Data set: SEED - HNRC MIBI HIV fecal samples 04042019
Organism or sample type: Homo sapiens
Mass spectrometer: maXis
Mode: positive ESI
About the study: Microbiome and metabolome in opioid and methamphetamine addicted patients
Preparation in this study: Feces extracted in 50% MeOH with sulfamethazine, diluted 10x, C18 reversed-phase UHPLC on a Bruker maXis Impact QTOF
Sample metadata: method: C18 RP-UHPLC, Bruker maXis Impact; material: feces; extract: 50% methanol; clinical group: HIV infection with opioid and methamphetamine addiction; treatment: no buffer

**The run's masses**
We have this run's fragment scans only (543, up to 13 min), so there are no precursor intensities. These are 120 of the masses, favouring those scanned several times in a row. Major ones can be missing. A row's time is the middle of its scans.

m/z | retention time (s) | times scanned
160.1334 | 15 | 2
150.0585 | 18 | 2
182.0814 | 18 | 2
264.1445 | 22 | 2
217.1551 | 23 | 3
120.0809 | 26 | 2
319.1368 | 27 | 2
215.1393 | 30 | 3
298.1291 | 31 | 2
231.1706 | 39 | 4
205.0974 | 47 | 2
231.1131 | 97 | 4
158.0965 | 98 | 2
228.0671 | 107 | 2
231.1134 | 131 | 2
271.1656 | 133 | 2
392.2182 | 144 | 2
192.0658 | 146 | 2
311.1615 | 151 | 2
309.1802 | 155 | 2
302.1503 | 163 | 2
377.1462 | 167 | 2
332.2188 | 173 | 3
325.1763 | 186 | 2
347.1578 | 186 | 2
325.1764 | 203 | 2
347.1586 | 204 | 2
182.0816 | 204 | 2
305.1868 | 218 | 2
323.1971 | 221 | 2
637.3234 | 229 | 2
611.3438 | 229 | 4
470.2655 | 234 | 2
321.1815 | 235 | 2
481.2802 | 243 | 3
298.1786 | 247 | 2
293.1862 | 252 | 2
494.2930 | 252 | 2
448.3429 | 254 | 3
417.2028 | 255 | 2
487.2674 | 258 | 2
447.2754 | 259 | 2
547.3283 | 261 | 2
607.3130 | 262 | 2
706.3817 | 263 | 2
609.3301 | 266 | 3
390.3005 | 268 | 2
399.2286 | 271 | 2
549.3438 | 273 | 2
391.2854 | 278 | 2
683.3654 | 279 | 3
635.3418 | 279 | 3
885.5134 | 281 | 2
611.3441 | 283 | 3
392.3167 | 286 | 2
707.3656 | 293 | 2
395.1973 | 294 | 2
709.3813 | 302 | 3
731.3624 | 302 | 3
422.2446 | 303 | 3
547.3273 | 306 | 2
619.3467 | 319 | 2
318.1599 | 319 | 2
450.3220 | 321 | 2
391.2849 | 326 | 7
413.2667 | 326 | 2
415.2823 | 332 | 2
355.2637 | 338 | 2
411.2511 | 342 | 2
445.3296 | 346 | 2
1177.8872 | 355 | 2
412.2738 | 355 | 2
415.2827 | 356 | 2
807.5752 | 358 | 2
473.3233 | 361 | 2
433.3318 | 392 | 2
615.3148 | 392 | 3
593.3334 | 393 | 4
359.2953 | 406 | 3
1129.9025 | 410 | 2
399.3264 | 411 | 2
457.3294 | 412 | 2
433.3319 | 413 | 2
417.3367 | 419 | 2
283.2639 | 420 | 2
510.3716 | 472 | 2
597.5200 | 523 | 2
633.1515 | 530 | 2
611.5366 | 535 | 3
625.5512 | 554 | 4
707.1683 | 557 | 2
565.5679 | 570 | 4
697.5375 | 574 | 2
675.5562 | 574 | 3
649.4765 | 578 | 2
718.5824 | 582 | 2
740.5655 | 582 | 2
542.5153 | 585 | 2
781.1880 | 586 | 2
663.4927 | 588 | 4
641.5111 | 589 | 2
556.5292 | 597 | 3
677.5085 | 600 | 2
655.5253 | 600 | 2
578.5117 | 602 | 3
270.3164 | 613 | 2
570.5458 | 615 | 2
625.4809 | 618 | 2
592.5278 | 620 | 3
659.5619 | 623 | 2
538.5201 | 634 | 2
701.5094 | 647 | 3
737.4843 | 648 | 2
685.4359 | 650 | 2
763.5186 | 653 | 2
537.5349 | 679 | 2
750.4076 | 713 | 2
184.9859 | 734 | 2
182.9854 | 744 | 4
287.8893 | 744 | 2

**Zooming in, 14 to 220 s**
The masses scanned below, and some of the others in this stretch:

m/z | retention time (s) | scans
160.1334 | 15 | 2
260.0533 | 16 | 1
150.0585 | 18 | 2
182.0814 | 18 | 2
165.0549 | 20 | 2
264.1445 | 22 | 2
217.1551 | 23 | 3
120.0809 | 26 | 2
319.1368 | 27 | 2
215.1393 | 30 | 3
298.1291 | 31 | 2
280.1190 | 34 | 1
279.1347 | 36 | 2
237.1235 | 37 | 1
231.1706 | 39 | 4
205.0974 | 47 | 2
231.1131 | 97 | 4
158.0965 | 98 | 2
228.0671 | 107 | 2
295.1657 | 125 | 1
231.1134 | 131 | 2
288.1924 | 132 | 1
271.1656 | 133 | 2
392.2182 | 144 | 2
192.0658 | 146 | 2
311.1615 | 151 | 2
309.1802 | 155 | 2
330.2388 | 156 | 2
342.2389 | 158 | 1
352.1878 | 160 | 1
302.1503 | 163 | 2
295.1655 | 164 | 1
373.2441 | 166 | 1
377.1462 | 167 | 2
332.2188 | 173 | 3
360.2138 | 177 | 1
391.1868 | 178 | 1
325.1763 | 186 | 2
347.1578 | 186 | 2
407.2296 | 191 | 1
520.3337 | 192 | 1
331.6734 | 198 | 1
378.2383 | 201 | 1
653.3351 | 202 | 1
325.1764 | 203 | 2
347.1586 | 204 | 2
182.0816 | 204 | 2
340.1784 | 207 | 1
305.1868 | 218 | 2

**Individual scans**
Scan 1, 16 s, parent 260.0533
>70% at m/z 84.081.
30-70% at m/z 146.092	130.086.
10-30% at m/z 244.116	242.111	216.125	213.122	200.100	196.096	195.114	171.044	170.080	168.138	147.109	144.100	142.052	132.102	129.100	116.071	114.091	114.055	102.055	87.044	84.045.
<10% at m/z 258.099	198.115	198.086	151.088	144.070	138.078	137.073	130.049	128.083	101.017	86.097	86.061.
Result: Ion formula probably C6H15NO8P+. The call may need more than this one scan.

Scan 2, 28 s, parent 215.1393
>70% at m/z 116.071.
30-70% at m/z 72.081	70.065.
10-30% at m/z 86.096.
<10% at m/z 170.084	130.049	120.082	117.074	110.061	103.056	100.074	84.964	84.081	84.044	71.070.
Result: Likely Valylproline, CC(C)C(N)C(=O)N1CCCC1C(=O)O or a close isomer (C10H18N2O3, [M+H]+). Confidence 0.74. Likely class: Carboxylic acids and derivatives.
Assigned peaks:
  m/z 70.065 C4H8N+
  m/z 72.081 C4H10N+
  m/z 84.044 C4H6NO+
  m/z 84.081 C5H10N+
  m/z 86.096 C5H12N+
  m/z 110.061 C6H8NO+
  m/z 116.071 C5H10NO2+ (loss of C5H9NO)

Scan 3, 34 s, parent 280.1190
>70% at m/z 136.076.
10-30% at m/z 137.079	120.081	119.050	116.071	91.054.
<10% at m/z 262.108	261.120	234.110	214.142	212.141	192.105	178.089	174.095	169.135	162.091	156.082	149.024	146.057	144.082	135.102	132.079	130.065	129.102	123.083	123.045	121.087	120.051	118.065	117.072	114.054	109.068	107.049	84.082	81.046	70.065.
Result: C14H18NO5+; most likely C14H17NO5 as [M+H]+. No structure assigned. Confidence 0.75. Likely class: Carboxylic acids and derivatives.
Assigned peaks:
  m/z 70.065 C4H8N+
  m/z 91.054 C7H7+
  m/z 107.049 C7H7O+
  m/z 116.071 C5H10NO2+
  m/z 119.050 C8H7O+
  m/z 120.081 C8H10N+
  m/z 136.076 C8H10NO+
  m/z 162.091 C10H12NO+
Chance of each structure for C14H17NO5 [M+H]+:
  CC(=O)CCC(=O)NC(Cc1ccc(O)cc1)C(=O)O (in silico) 4%
  CC(C)C(=O)C(=O)NC(Cc1ccc(O)cc1)C(=O)O (in silico) 4%
  CCCC(=O)C(=O)NC(Cc1ccc(O)cc1)C(=O)O (in silico) 3%
  not listed 89%

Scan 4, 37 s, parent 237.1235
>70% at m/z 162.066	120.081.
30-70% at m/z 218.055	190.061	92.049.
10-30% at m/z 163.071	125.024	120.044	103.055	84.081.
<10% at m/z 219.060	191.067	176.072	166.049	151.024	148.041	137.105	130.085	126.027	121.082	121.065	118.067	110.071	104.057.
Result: Composition C12H17N2O3+; not identified further. A better scan would help confirm this.

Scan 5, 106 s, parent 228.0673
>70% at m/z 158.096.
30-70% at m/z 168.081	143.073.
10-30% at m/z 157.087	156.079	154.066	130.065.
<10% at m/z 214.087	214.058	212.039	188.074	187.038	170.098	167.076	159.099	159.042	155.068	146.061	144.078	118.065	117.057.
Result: Mass differences fit C2H2O3 to 154.066. By mass alone: 130.065 C9H8N+, 118.065 C8H8N+. Commonly read as 130.065 (indole methylene), though other structures fit.

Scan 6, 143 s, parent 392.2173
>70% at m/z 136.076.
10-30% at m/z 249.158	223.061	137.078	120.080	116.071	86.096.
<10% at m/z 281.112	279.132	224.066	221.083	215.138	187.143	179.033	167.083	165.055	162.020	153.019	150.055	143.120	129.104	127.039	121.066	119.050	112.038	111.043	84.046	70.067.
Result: C20H30N3O5+; most likely C20H29N3O5 as [M+H]+. No structure assigned. Confidence 0.92. Likely class: Carboxylic acids and derivatives.
Assigned peaks:
  m/z 86.096 C5H12N+
  m/z 116.071 C5H10NO2+
  m/z 119.050 C8H7O+
  m/z 120.080 C8H10N+
  m/z 136.076 C8H10NO+
  m/z 153.019 C7H5O4+
  m/z 165.055 C9H9O3+
  m/z 187.143 C9H19N2O2+
  m/z 215.138 C10H19N2O3+
  m/z 223.061 C11H11O5+
Chance of each structure for C20H29N3O5 [M+H]+:
  Leu-Tyr-Pro, CC(C)CC(N)C(=O)NC(Cc1ccc(O)cc1)C(=O)N1CCCC1C(=O)O 6%
  Ile-Tyr-Pro, CCC(C)C(N)C(=O)NC(Cc1ccc(O)cc1)C(=O)N1CCCC1C(=O)O 4%
  not listed 90%

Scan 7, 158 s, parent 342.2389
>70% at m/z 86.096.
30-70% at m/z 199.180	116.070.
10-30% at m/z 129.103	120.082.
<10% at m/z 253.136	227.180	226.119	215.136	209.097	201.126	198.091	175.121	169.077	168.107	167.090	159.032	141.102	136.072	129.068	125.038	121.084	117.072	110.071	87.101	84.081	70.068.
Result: Tentatively Ile-Ile-Pro, CCC(C)C(N)C(=O)NC(C(=O)N1CCCC1C(=O)O)C(C)CC or a related isomer (C17H31N3O4, [M+H]+). Confidence 0.52. Likely class: Carboxylic acids and derivatives.
Assigned peaks:
  m/z 84.081 C5H10N+
  m/z 86.096 C5H12N+
  m/z 110.071 C5H8N3+
  m/z 116.070 C5H10NO2+
  m/z 129.103 C6H13N2O+
  m/z 136.072 C3H10N3O3+
  m/z 141.102 C7H13N2O+
  m/z 199.180 C11H23N2O+
  m/z 226.119 C10H16N3O3+
Chance of each structure for C17H31N3O4 [M+H]+:
  Ile-Ile-Pro, CCC(C)C(N)C(=O)NC(C(=O)N1CCCC1C(=O)O)C(C)CC 24%
  Ile-Leu-Pro, CCC(C)C(N)C(=O)NC(CC(C)C)C(=O)N1CCCC1C(=O)O 8%
  Leu-Ile-Pro, CCC(C)C(NC(=O)C(N)CC(C)C)C(=O)N1CCCC1C(=O)O 5%
  Leu-Leu-Pro, CC(C)CC(N)C(=O)NC(CC(C)C)C(=O)N1CCCC1C(=O)O 5%
  not listed 58%

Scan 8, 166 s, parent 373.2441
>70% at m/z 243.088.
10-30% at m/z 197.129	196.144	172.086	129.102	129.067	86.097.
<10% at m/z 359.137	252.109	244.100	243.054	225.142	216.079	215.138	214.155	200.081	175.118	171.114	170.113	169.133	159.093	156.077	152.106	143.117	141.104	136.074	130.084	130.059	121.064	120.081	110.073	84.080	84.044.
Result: By mass alone: 129.102 C6H13N2O+, 120.081 C8H10N+, 86.097 C5H12N+. Commonly read as 86.097 (leucine or isoleucine immonium), though other structures fit.

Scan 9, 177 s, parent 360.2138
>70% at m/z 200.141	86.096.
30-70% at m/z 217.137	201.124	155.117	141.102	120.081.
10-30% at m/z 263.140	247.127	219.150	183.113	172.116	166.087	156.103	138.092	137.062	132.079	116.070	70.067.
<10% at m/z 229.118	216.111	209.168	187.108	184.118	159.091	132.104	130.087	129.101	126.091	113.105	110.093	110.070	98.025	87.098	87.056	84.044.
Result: C16H30N3O6+; most likely C16H29N3O6 as [M+H]+. No structure assigned. Confidence 0.89.
Assigned peaks:
  m/z 84.044 C4H6NO+
  m/z 86.096 C5H12N+
  m/z 87.056 C3H7N2O+
  m/z 116.070 C5H10NO2+
  m/z 120.081 C8H10N+
  m/z 126.091 C7H12NO+
  m/z 130.087 C6H12NO2+
  m/z 138.092 C8H12NO+
  m/z 141.102 C7H13N2O+
  m/z 159.091 C10H11N2+
  m/z 166.087 C9H12NO2+
  m/z 183.113 C9H15N2O2+
  m/z 187.108 C8H15N2O3+
  m/z 201.124 C9H17N2O3+
  m/z 219.150 C13H19N2O+
  m/z 263.140 C14H19N2O3+
Chance of each structure for C16H29N3O6 [M+H]+:
  Leu-Asp-Ile, CCC(C)C(NC(=O)C(CC(=O)O)NC(=O)C(N)CC(C)C)C(=O)O 9%
  Ile-Asp-Ile, CCC(C)C(N)C(=O)NC(CC(=O)O)C(=O)NC(C(=O)O)C(C)CC 8%
  Leu-Asp-Leu, CC(C)CC(N)C(=O)NC(CC(=O)O)C(=O)NC(CC(C)C)C(=O)O 6%
  Ile-Asp-Leu, CCC(C)C(N)C(=O)NC(CC(=O)O)C(=O)NC(CC(C)C)C(=O)O 4%
  not listed 73%

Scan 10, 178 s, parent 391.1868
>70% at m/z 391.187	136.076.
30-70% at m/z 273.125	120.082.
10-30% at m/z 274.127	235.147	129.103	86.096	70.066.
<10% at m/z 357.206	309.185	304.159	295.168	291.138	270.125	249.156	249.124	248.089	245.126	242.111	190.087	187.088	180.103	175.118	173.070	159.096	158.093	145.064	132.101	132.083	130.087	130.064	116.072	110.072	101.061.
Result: Ion formula probably C20H27N2O6+. Another ion of the same compound would help confirm this. Confidence 0.62.
Assigned peaks:
  m/z 70.066 C4H8N+
  m/z 86.096 C5H12N+
  m/z 120.082 C8H10N+
  m/z 129.103 C6H13N2O+
  m/z 130.064 C9H8N+
  m/z 130.087 C6H12NO2+
  m/z 136.076 C8H10NO+
  m/z 145.064 C10H9O+
  m/z 180.103 C10H14NO2+
  m/z 187.088 C11H11N2O+
  m/z 190.087 C11H12NO2+
  m/z 249.124 C13H17N2O3+
  m/z 391.187 precursor

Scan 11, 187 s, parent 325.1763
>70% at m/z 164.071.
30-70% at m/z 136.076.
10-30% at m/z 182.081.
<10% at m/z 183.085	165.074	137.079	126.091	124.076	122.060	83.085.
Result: Ion formula probably C16H25N2O5+. Another ion of the same compound would help confirm this. Confidence 0.72.
Assigned peaks:
  m/z 124.076 C7H10NO+
  m/z 136.076 C8H10NO+
  m/z 164.071 C9H10NO2+
  m/z 182.081 C9H12NO3+

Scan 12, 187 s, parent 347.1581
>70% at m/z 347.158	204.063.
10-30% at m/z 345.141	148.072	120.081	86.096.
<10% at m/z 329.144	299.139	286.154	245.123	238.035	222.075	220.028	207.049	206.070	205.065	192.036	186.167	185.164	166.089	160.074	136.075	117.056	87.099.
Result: Ion formula probably C16H24N2NaO5+. Another ion of the same compound would help confirm this. Confidence 0.72.
Assigned peaks:
  m/z 86.096 C5H12N+
  m/z 120.081 C8H10N+
  m/z 136.075 C8H10NO+
  m/z 160.074 C8H11NNaO+
  m/z 204.063 C9H11NNaO3+
  m/z 222.075 C9H13NNaO4+
  m/z 347.158 precursor

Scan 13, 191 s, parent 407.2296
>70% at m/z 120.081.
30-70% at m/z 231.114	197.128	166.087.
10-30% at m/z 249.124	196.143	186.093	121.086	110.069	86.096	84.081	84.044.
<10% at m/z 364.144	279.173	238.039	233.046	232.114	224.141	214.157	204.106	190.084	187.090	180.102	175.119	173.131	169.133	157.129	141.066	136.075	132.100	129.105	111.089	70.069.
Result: Tentatively Gln-Leu-Phe, CC(C)CC(NC(=O)C(N)CCC(N)=O)C(=O)NC(Cc1ccccc1)C(=O)O or a related isomer (C20H30N4O5, [M+H]+). Confidence 0.52. Likely class: Polypeptides.
Assigned peaks:
  m/z 84.044 C4H6NO+
  m/z 84.081 C5H10N+
  m/z 86.096 C5H12N+
  m/z 120.081 C8H10N+
  m/z 141.066 C6H9N2O2+
  m/z 166.087 C9H12NO2+
  m/z 169.133 C9H17N2O+
  m/z 175.119 C6H15N4O2+
  m/z 180.102 C10H14NO2+
  m/z 197.128 C10H17N2O2+
  m/z 231.114 C13H15N2O2+
  m/z 249.124 C13H17N2O3+

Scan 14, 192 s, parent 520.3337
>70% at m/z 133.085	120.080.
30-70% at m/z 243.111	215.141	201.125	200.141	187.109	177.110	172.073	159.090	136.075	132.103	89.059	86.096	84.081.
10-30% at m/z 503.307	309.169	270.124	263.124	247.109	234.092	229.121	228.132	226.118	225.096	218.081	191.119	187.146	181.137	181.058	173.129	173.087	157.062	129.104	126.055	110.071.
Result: Ion formula probably C22H50NO12+.

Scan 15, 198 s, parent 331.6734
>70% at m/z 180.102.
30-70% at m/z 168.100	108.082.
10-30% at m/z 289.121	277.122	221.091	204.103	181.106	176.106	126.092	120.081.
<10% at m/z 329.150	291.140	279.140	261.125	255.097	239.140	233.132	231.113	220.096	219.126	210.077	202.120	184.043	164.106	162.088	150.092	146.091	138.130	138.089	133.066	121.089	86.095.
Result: By mass alone: 126.092 C7H12NO+, 120.081 C8H10N+. Commonly read as 120.081 (phenylalanine immonium), though other structures fit.

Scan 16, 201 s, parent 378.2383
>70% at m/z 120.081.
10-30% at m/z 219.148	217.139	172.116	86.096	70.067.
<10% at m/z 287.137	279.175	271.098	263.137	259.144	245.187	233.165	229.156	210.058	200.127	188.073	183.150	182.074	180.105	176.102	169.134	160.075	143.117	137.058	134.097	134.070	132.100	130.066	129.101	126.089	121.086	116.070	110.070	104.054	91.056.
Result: Tentatively Phe-Leu-Val, CC(C)CC(NC(=O)C(N)Cc1ccccc1)C(=O)NC(C(=O)O)C(C)C or a related isomer (C20H31N3O4, [M+H]+). Confidence 0.51.
Assigned peaks:
  m/z 86.096 C5H12N+
  m/z 116.070 C5H10NO2+
  m/z 120.081 C8H10N+
  m/z 129.101 C6H13N2O+
  m/z 130.066 C9H8N+
  m/z 134.097 C9H12N+
  m/z 143.117 C7H15N2O+
  m/z 160.075 C10H10NO+
  m/z 169.134 C9H17N2O+
  m/z 176.102 C6H14N3O3+
  m/z 183.150 C10H19N2O+
  m/z 229.156 C11H21N2O3+
  m/z 233.165 C14H21N2O+
  m/z 245.187 C12H25N2O3+
  m/z 259.144 C15H19N2O2+

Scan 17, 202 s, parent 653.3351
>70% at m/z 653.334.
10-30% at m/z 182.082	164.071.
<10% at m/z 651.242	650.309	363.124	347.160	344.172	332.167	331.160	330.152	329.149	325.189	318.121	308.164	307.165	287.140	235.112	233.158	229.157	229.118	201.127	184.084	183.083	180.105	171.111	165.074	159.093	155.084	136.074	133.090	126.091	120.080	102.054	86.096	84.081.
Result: By mass alone: 126.091 C7H12NO+, 86.096 C5H12N+, 84.081 C5H10N+.

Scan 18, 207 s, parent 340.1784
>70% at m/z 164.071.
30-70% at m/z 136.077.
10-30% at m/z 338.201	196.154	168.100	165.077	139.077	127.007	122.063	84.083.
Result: Ion formula probably C14H30NO6S+. A better scan would help confirm this.

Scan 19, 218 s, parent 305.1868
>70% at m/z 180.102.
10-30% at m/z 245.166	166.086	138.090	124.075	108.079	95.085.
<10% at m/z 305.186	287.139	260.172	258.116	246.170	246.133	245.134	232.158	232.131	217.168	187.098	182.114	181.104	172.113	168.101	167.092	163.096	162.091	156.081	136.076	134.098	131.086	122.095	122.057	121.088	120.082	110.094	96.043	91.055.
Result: Ion formula probably C17H25N2O3+. The call may need more than this one scan. Confidence 0.60.
Assigned peaks:
  m/z 91.055 C7H7+
  m/z 95.085 C7H11+
  m/z 124.075 C7H10NO+
  m/z 162.091 C10H12NO+
  m/z 166.086 C9H12NO2+
  m/z 180.102 C10H14NO2+
  m/z 245.166 C15H21N2O+ (loss of C2H4O2)
  m/z 305.186 precursor
Chance of each structure for C17H24N2O3 [M+H]+:
  CC(NC(Cc1ccccc1)C(=O)O)C(=O)NC1CCCC1 (in silico) 10%
  not listed 90%

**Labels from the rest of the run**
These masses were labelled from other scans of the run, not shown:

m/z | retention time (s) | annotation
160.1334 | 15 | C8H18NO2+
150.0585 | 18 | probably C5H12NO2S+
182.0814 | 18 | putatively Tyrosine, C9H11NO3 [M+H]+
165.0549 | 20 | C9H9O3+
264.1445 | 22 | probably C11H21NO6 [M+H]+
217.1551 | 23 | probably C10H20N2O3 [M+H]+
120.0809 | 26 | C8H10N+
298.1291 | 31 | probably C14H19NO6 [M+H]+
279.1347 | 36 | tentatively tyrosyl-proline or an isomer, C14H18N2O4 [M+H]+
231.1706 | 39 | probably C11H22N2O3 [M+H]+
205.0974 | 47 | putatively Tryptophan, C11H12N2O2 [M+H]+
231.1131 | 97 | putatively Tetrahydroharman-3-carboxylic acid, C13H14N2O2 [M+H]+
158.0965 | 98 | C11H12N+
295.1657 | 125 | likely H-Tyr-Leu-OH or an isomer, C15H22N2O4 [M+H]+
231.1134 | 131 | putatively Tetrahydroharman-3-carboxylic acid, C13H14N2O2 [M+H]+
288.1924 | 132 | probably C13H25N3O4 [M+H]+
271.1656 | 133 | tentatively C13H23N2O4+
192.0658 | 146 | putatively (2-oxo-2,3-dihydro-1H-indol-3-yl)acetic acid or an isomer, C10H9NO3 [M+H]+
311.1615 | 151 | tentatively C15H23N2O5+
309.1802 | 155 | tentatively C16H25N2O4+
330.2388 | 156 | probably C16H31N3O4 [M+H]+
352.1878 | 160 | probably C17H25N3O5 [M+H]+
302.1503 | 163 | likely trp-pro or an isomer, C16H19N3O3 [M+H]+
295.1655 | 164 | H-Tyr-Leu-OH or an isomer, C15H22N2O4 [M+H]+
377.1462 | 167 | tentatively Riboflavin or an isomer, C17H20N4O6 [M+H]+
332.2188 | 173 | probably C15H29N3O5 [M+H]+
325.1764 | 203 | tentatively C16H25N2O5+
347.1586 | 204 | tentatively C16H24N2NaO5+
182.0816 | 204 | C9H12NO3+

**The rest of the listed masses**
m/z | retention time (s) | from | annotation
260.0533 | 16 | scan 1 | tentatively C6H15NO8P+
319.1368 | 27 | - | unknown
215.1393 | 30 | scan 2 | likely Valylproline or an isomer, C10H18N2O3 [M+H]+
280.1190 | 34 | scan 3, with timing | probably [M+H-H2O]+ of the molecule that gives 298.1291 (C14H19NO6)
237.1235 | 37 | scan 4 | probably C12H17N2O3+
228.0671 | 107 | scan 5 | unknown
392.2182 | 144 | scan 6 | probably C20H29N3O5 [M+H]+
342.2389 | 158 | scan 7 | tentatively Ile-Ile-Pro or an isomer, C17H31N3O4 [M+H]+
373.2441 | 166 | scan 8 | unknown
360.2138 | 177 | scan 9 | probably C16H29N3O6 [M+H]+
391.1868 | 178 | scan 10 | tentatively C20H27N2O6+
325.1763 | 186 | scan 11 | tentatively C16H25N2O5+
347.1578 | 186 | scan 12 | tentatively C16H24N2NaO5+
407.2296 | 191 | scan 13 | tentatively Gln-Leu-Phe or an isomer, C20H30N4O5 [M+H]+
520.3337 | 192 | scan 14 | tentatively C22H50NO12+
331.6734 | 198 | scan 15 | unknown
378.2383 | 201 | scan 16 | tentatively Phe-Leu-Val or an isomer, C20H31N3O4 [M+H]+
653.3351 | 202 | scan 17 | unknown
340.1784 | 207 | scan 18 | tentatively C14H30NO6S+
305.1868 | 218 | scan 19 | tentatively C17H25N2O3+

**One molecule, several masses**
- At 31 s, 2 masses probably come from one molecule, C14H19NO6: 298.1291 [M+H]+ and 280.1190 [M+H-H2O]+.